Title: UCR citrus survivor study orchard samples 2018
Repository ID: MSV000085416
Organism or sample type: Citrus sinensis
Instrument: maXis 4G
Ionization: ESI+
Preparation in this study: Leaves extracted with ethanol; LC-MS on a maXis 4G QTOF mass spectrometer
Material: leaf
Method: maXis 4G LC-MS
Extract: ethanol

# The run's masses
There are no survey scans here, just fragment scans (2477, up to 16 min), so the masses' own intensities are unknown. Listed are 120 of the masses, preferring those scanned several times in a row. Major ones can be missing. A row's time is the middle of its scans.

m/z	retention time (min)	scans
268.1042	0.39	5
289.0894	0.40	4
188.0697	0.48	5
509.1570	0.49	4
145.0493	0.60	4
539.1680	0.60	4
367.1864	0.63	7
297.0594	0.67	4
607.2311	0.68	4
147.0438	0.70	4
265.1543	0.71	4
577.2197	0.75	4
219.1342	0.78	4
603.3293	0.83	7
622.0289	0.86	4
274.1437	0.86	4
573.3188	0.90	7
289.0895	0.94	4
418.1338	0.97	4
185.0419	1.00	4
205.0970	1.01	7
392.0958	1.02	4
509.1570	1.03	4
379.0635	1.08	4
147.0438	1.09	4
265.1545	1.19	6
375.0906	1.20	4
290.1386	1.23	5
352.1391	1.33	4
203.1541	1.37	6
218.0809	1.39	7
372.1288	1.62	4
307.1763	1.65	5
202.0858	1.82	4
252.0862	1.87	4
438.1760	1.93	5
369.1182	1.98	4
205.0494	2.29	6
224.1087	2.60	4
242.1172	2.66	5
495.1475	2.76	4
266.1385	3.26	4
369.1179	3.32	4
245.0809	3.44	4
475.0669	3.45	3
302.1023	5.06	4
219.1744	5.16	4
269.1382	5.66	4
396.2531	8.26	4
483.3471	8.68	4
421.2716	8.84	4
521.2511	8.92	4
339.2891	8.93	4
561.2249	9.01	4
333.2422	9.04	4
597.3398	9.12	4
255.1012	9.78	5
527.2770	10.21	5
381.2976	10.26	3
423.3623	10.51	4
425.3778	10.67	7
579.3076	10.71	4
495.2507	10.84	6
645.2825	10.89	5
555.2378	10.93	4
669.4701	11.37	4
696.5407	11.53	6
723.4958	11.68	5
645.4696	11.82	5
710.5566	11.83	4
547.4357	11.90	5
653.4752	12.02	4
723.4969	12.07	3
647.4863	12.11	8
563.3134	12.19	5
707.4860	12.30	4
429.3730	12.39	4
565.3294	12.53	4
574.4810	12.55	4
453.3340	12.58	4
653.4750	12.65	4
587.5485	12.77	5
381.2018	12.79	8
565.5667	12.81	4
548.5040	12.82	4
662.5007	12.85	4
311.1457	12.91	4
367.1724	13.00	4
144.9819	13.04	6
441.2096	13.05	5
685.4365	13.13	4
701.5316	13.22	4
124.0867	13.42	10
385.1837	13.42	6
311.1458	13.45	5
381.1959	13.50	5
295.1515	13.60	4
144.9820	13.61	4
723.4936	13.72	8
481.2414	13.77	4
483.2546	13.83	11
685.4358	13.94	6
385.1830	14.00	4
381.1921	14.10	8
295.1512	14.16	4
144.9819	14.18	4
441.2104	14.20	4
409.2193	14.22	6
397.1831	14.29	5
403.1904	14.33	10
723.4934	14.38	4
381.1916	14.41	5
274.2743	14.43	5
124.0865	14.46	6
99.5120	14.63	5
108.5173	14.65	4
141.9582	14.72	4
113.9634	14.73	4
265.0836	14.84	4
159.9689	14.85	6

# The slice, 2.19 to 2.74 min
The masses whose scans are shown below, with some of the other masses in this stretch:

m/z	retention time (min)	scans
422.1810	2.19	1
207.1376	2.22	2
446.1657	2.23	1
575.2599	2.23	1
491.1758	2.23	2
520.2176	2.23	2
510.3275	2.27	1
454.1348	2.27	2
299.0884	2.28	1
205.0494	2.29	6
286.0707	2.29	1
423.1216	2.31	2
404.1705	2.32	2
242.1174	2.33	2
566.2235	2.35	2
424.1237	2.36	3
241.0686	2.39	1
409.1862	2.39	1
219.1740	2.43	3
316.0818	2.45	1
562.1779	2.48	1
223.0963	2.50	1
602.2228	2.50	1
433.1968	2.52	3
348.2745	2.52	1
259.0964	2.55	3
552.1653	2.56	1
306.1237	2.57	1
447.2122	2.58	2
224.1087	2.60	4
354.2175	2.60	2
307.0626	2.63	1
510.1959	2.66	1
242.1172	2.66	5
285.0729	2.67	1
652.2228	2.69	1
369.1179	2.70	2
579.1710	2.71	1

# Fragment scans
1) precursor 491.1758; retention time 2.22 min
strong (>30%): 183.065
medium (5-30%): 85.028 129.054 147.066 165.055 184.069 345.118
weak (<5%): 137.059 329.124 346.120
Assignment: Likely formula C21H30O13 ([M+H]+, ion C21H31O13+). (p = 0.99). Likely class: Organooxygen compounds.
Candidates for C21H30O13 [M+H]+, with the chance of each:
- 0.06 COc1cc(O)c(C(C)=O)c(OC2OC(COC3OC(C)C(O)C(O)C3O)C(O)C(O)C2O)c1
- 0.05 COc1cc(OC2OC(COC3OC(C)C(O)C(O)C3O)C(O)C(O)C2O)cc(O)c1C(C)=O
- 0.89 something else
Peaks:
- 85.028 = C4H5O2+
- 129.054 = C6H9O3+
- 165.055 = C9H9O3+
- 183.065 = C9H11O4+
- 345.118 = C15H21O9+

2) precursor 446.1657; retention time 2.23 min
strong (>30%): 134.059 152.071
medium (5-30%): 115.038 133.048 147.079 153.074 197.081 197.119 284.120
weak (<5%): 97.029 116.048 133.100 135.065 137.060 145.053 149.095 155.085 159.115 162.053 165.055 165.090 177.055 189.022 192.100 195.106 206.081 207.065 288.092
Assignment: Likely formula C19H27NO11 ([M+H]+, ion C19H28NO11+). (p = 0.92).
Candidates for C19H27NO11 [M+H]+, with the chance of each:
- 0.07 Lucuminamide, NC(=O)C(OC1OC(COC2OCC(O)C(O)C2O)C(O)C(O)C1O)c1ccccc1
- 0.05 CNc1ccccc1C(=O)OC1OC(COC2OCC(O)C(O)C2O)C(O)C(O)C1O (in silico)
- 0.03 CNc1ccccc1C(=O)OC1OC(COC2OCC(O)(CO)C2O)C(O)C(O)C1O (in silico)
- 0.85 something else
Peaks:
- 115.038 = C5H7O3+
- 116.048 = C8H6N+
- 134.059 = C8H8NO+
- 147.079 = C10H11O+
- 152.071 = C8H10NO2+
- 177.055 = C10H9O3+
- 197.081 = C10H13O4+
- 207.065 = C11H11O4+

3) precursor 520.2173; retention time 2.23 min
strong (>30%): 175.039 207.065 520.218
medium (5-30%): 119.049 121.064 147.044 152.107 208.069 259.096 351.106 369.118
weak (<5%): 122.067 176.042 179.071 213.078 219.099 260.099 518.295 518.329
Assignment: Likely formula C26H33NO10 ([M+H]+, ion C26H34NO10+). (p = 0.97). Likely class: Cinnamic acids and derivatives.
Candidates for C26H33NO10 [M+H]+, with the chance of each:
- 0.21 CNCCc1ccc(OC2OC(COC(=O)C=Cc3cc(OC)c(O)c(OC)c3)C(O)C(O)C2O)cc1 (in silico)
- 0.79 something else
Peaks:
- 119.049 = C8H7O+
- 121.064 = C8H9O+
- 147.044 = C9H7O2+
- 152.107 = C9H14NO+
- 175.039 = C10H7O3+
- 207.065 = C11H11O4+
- 259.096 = C15H15O4+
- 351.106 = C17H19O8+
- 369.118 = C17H21O9+
- 520.218 = precursor

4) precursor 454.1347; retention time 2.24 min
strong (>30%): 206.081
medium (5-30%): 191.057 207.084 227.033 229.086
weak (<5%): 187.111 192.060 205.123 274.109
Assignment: Best ion formula, uncertain: C20H24NO11+. (p = 0.81).
Peaks:
- 191.057 = C10H9NO3+•
- 206.081 = C11H12NO3+
- 227.033 = C13H7O4+
- 229.086 = C14H13O3+

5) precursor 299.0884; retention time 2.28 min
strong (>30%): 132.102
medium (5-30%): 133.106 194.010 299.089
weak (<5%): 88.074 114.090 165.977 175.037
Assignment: Likely formula C13H18N2O2S2 ([M+H]+, ion C13H19N2O2S2+). (p = 0.99).
Candidates for C13H18N2O2S2 [M+H]+, with the chance of each:
- 0.21 OCCN(CCO)CCSc1nc2ccccc2s1 (in silico)
- 0.79 something else
Peaks:
- 132.102 = C6H14NO2+
- 194.010 = C9H8NS2+
- 299.089 = precursor

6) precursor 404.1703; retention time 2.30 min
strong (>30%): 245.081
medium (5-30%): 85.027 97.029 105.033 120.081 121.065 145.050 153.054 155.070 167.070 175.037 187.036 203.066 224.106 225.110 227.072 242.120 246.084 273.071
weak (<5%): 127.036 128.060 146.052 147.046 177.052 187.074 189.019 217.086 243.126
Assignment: Likely formula C21H25NO7 ([M+H]+, ion C21H26NO7+). (p = 0.95).
Candidates for C21H25NO7 [M+H]+, with the chance of each:
- 0.49 O=C(NCC(OC1OC(CO)C(O)C(O)C1O)c1ccccc1)c1ccccc1
- 0.51 something else
Peaks:
- 85.027 = C4H5O2+
- 97.029 = C5H5O2+
- 105.033 = C7H5O+
- 120.081 = C8H10N+
- 121.065 = C8H9O+
- 153.054 = C8H9O3+
- 155.070 = C8H11O3+
- 167.070 = C9H11O3+
- 187.074 = C12H11O2+
- 217.086 = C13H13O3+
- 224.106 = C15H14NO+
- 245.081 = C14H13O4+

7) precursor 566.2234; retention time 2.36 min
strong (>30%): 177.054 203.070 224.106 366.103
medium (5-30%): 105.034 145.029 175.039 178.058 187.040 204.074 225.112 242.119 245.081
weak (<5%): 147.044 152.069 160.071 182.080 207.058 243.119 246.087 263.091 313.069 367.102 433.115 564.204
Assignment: Best ion formula, uncertain: C27H36NO12+. (p = 0.59).
Peaks:
- 105.034 = C7H5O+
- 145.029 = C9H5O2+
- 175.039 = C10H7O3+
- 177.054 = C10H9O3+
- 203.070 = C12H11O3+
- 224.106 = C15H14NO+
- 245.081 = C14H13O4+
- 366.103 = C13H20NO11+
- 367.102 = C17H19O9+

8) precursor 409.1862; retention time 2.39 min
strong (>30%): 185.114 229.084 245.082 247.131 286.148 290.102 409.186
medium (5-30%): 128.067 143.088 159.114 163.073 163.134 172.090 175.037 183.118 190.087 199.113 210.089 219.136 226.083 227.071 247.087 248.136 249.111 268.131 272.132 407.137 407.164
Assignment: Best ion formula, uncertain: C21H29O8+. A better scan would help confirm this.

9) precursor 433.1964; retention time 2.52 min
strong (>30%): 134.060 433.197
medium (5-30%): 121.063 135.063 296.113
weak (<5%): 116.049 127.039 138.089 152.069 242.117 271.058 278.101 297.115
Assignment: Likely formula C22H28N2O7 ([M+H]+, ion C22H29N2O7+). (p = 0.99). Likely class: Benzene and substituted derivatives.
Candidates for C22H28N2O7 [M+H]+, with the chance of each:
- 0.19 CNc1ccccc1C(=O)OCC1OC(Oc2ccc(CCN)cc2)C(O)C(O)C1O (in silico)
- 0.81 something else
Peaks:
- 134.060 = C8H8NO+
- 152.069 = C8H10NO2+
- 296.113 = C14H18NO6+
- 433.197 = precursor

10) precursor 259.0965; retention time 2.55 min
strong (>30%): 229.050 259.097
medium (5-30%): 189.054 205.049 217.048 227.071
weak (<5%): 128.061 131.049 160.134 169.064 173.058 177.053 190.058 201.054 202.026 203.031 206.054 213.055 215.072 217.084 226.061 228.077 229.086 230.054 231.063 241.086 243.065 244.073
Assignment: Likely formula C15H14O4 ([M+H]+, ion C15H15O4+). (p = 0.90). Likely class: Coumarins and derivatives.
Candidates for C15H14O4 [M+H]+, with the chance of each:
- 0.24 Xanthoxyletin, COc1c2c(cc3oc(=O)ccc13)OC(C)(C)C=C2
- 0.07 5-Methoxyseselin, COc1cc2c(c3oc(=O)ccc13)C=CC(C)(C)O2
- 0.69 something else
Peaks:
- 131.049 = C9H7O+
- 173.058 = C11H9O2+
- 189.054 = C11H9O3+
- 201.054 = C12H9O3+
- 205.049 = C11H9O4+
- 213.055 = C13H9O3+
- 217.048 = C12H9O4+
- 227.071 = C14H11O3+
- 229.050 = C13H9O4+
- 229.086 = C14H13O3+
- 241.086 = C15H13O3+
- 243.065 = C14H11O4+
- 244.073 = C14H12O4+•
- 259.097 = precursor

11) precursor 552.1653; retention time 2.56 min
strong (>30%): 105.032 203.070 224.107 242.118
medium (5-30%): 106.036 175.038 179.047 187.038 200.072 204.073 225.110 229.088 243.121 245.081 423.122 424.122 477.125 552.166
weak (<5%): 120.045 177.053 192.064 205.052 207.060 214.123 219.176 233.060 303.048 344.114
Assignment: Likely formula C24H29N3O10S ([M+H]+, ion C24H30N3O10S+). (p = 0.70).
Candidates for C24H29N3O10S [M+H]+, with the chance of each:
- 0.12 CC1(C)Oc2ccc3ccc(=O)oc3c2C(SCC(NC(=O)CCC(N)C(=O)O)C(=O)NCC(=O)O)C1O (in silico)
- 0.88 something else
Peaks:
- 105.032 = C7H5O+
- 175.038 = C10H7O3+
- 177.053 = C10H9O3+
- 203.070 = C12H11O3+
- 207.060 = C6H11N2O6+
- 245.081 = C14H13O4+
- 423.122 = C19H23N2O7S+
- 552.166 = precursor

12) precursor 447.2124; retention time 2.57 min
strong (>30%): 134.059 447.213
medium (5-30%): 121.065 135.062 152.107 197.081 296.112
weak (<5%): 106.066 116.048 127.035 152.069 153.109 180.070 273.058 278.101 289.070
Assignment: Likely formula C23H30N2O7 ([M+H]+, ion C23H31N2O7+). (p = 0.96). Likely class: Benzene and substituted derivatives.
Candidates for C23H30N2O7 [M+H]+, with the chance of each:
- 0.18 CNCCc1ccc(OC2OC(COC(=O)c3ccccc3NC)C(O)C(O)C2O)cc1 (in silico)
- 0.82 something else
Peaks:
- 121.065 = C8H9O+
- 134.059 = C8H8NO+
- 152.107 = C9H14NO+
- 197.081 = C10H13O4+
- 296.112 = C14H18NO6+
- 447.213 = precursor

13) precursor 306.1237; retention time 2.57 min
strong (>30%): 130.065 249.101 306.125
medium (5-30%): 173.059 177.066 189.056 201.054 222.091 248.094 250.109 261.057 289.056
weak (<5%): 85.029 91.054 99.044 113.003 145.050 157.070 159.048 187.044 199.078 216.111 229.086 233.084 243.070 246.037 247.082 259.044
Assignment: Low-mass fragments fit 130.065 C9H8N+, 99.044 C5H7O2+, 91.054 C7H7+. Often a marker: 130.065 (indole methylene); isomers are possible. Formula: undetermined. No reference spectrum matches.

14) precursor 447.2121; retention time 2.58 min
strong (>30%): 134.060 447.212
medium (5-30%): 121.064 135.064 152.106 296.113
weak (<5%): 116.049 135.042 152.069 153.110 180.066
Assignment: Likely formula C23H30N2O7 ([M+H]+, ion C23H31N2O7+). (p = 0.96). Likely class: Benzene and substituted derivatives.
Candidates for C23H30N2O7 [M+H]+, with the chance of each:
- 0.18 CNCCc1ccc(OC2OC(COC(=O)c3ccccc3NC)C(O)C(O)C2O)cc1 (in silico)
- 0.82 something else
Peaks:
- 121.064 = C8H9O+
- 134.060 = C8H8NO+
- 152.106 = C9H14NO+
- 296.113 = C14H18NO6+
- 447.212 = precursor

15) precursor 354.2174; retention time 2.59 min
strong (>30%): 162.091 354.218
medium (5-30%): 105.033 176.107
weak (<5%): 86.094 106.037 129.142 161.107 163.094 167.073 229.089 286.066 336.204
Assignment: [M+H]+ of C21H27N3O2; best candidate, uncertain: N-[4-(3-benzamidopropylamino)butyl]benzamide, O=C(NCCCCNCCCNC(=O)c1ccccc1)c1ccccc1. (p = 0.70). Likely class: Benzene and substituted derivatives.
Candidates for C21H27N3O2 [M+H]+, with the chance of each:
- 0.70 N-[4-(3-benzamidopropylamino)butyl]benzamide, O=C(NCCCCNCCCNC(=O)c1ccccc1)c1ccccc1
- 0.30 something else
Peaks:
- 105.033 = C7H5O+
- 162.091 = C10H12NO+
- 176.107 = C11H14NO+
- 354.218 = precursor

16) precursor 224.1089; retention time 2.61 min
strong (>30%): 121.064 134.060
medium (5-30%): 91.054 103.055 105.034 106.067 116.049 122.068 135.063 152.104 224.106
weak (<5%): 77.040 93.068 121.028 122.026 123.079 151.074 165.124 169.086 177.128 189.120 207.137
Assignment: The ion is C12H18NOS+. (p = 0.99).
Candidates for C12H17NOS [M+H]+, with the chance of each:
- 0.11 S-butyl 2-(methylamino)benzenecarbothioate, CCCCSC(=O)c1ccccc1NC
- 0.89 something else
Peaks:
- 91.054 = C7H7+
- 103.055 = C8H7+
- 105.034 = C7H5O+
- 116.049 = C8H6N+
- 121.064 = C8H9O+
- 134.060 = C8H8NO+

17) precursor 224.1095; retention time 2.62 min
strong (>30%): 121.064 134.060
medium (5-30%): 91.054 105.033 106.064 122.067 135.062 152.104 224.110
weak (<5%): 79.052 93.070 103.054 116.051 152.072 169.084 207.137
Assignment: The ion is C12H18NOS+. (p = 0.99).
Candidates for C12H17NOS [M+H]+, with the chance of each:
- 0.12 S-butyl 2-(methylamino)benzenecarbothioate, CCCCSC(=O)c1ccccc1NC
- 0.88 something else
Peaks:
- 91.054 = C7H7+
- 105.033 = C7H5O+
- 121.064 = C8H9O+
- 134.060 = C8H8NO+
- 224.110 = precursor

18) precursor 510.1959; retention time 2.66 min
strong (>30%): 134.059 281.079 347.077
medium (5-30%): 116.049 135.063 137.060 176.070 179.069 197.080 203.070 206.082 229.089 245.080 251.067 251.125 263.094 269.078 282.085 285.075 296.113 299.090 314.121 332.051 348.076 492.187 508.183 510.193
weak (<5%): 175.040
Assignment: Best ion formula, uncertain: C24H32NO11+. (p = 0.70).
Peaks:
- 116.049 = C8H6N+
- 134.059 = C8H8NO+
- 137.060 = C8H9O2+
- 176.070 = C10H10NO2+
- 197.080 = C10H13O4+
- 203.070 = C12H11O3+
- 206.082 = C11H12NO3+
- 245.080 = C14H13O4+
- 263.094 = C17H13NO2+•
- 285.075 = C16H13O5+
- 296.113 = C14H18NO6+
- 299.090 = C17H15O5+
- 332.051 = C16H12O8+•
- 347.077 = C17H15O8+
- 492.187 = C24H30NO10+
- 510.193 = precursor

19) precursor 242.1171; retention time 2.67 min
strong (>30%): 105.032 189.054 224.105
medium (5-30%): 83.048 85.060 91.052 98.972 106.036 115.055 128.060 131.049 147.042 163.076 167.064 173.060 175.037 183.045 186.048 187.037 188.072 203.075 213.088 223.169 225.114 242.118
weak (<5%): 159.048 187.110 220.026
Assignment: The ion is C15H16NO2+. A better scan would help confirm this.

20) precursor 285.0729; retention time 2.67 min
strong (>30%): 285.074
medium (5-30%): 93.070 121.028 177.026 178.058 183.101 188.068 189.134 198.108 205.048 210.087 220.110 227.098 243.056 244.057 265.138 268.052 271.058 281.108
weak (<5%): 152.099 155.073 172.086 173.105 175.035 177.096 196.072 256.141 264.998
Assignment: Best ion formula, uncertain: C14H14NaO5+.

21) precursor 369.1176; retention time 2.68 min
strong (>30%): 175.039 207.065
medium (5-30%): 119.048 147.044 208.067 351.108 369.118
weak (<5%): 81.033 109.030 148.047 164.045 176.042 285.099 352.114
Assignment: The ion is C17H21O9+. (p = 1.00). Likely class: Cinnamic acids and derivatives.
Peaks:
- 81.033 = C5H5O+
- 119.048 = C8H7O+
- 147.044 = C9H7O2+
- 175.039 = C10H7O3+
- 207.065 = C11H11O4+
- 351.108 = C17H19O8+
- 369.118 = precursor

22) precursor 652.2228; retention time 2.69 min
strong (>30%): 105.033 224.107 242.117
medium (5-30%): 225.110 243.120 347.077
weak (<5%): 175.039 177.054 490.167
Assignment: Best ion formula, uncertain: C30H38NO15+. (p = 0.57).
Peaks:
- 105.033 = C7H5O+
- 224.107 = C15H14NO+
- 242.117 = C15H16NO2+
- 347.077 = C17H15O8+

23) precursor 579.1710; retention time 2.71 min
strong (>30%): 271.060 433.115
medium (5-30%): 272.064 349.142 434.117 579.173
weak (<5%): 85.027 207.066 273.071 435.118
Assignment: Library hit: Rhoifolin; C27H30O14; [M+H]+; c1(O)ccc(-c2cc(=O)c3c(O)cc(OC4OC(CO)C(O)C(O)C4OC4OC(C)C(O)C(O)C4O)cc3o2)cc1. Isomers are not excluded.
Peaks:
- 271.060 = C15H11O5+
- 579.173 = precursor

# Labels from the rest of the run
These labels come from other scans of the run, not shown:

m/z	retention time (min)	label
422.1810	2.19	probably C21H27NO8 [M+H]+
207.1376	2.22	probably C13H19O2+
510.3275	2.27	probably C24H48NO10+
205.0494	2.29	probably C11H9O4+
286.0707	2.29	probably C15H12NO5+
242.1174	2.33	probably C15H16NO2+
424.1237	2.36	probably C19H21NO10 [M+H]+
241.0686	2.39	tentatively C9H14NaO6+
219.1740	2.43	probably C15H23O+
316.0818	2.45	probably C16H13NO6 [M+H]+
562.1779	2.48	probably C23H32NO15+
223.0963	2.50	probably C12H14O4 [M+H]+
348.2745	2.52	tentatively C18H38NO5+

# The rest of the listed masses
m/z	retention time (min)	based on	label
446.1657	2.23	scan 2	probably C19H27NO11 [M+H]+
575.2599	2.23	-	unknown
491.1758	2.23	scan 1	probably C21H30O13 [M+H]+
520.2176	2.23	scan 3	probably C26H33NO10 [M+H]+
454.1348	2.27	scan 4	tentatively C20H24NO11+
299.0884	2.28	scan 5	probably C13H18N2O2S2 [M+H]+
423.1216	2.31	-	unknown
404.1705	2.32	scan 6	probably C21H25NO7 [M+H]+
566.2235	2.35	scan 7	tentatively C27H36NO12+
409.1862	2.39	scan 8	tentatively C21H29O8+
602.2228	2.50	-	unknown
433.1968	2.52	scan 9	probably C22H28N2O7 [M+H]+
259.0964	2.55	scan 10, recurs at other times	probably C15H14O4 [M+H]+ (perhaps background, or a peak's tail)
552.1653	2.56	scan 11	probably C24H29N3O10S [M+H]+
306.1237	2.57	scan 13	unknown
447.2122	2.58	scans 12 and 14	probably C23H30N2O7 [M+H]+
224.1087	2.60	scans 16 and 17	C12H18NOS+
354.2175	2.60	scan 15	tentatively N-[4-(3-benzamidopropylamino)butyl]benzamide, C21H27N3O2 [M+H]+
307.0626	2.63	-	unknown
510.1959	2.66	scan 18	tentatively C24H32NO11+
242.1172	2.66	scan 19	probably C15H16NO2+
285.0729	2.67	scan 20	tentatively C14H14NaO5+
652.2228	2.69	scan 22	tentatively C30H38NO15+
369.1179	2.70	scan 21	C17H21O9+
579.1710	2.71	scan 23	putatively Rhoifolin or an isomer, C27H30O14 [M+H]+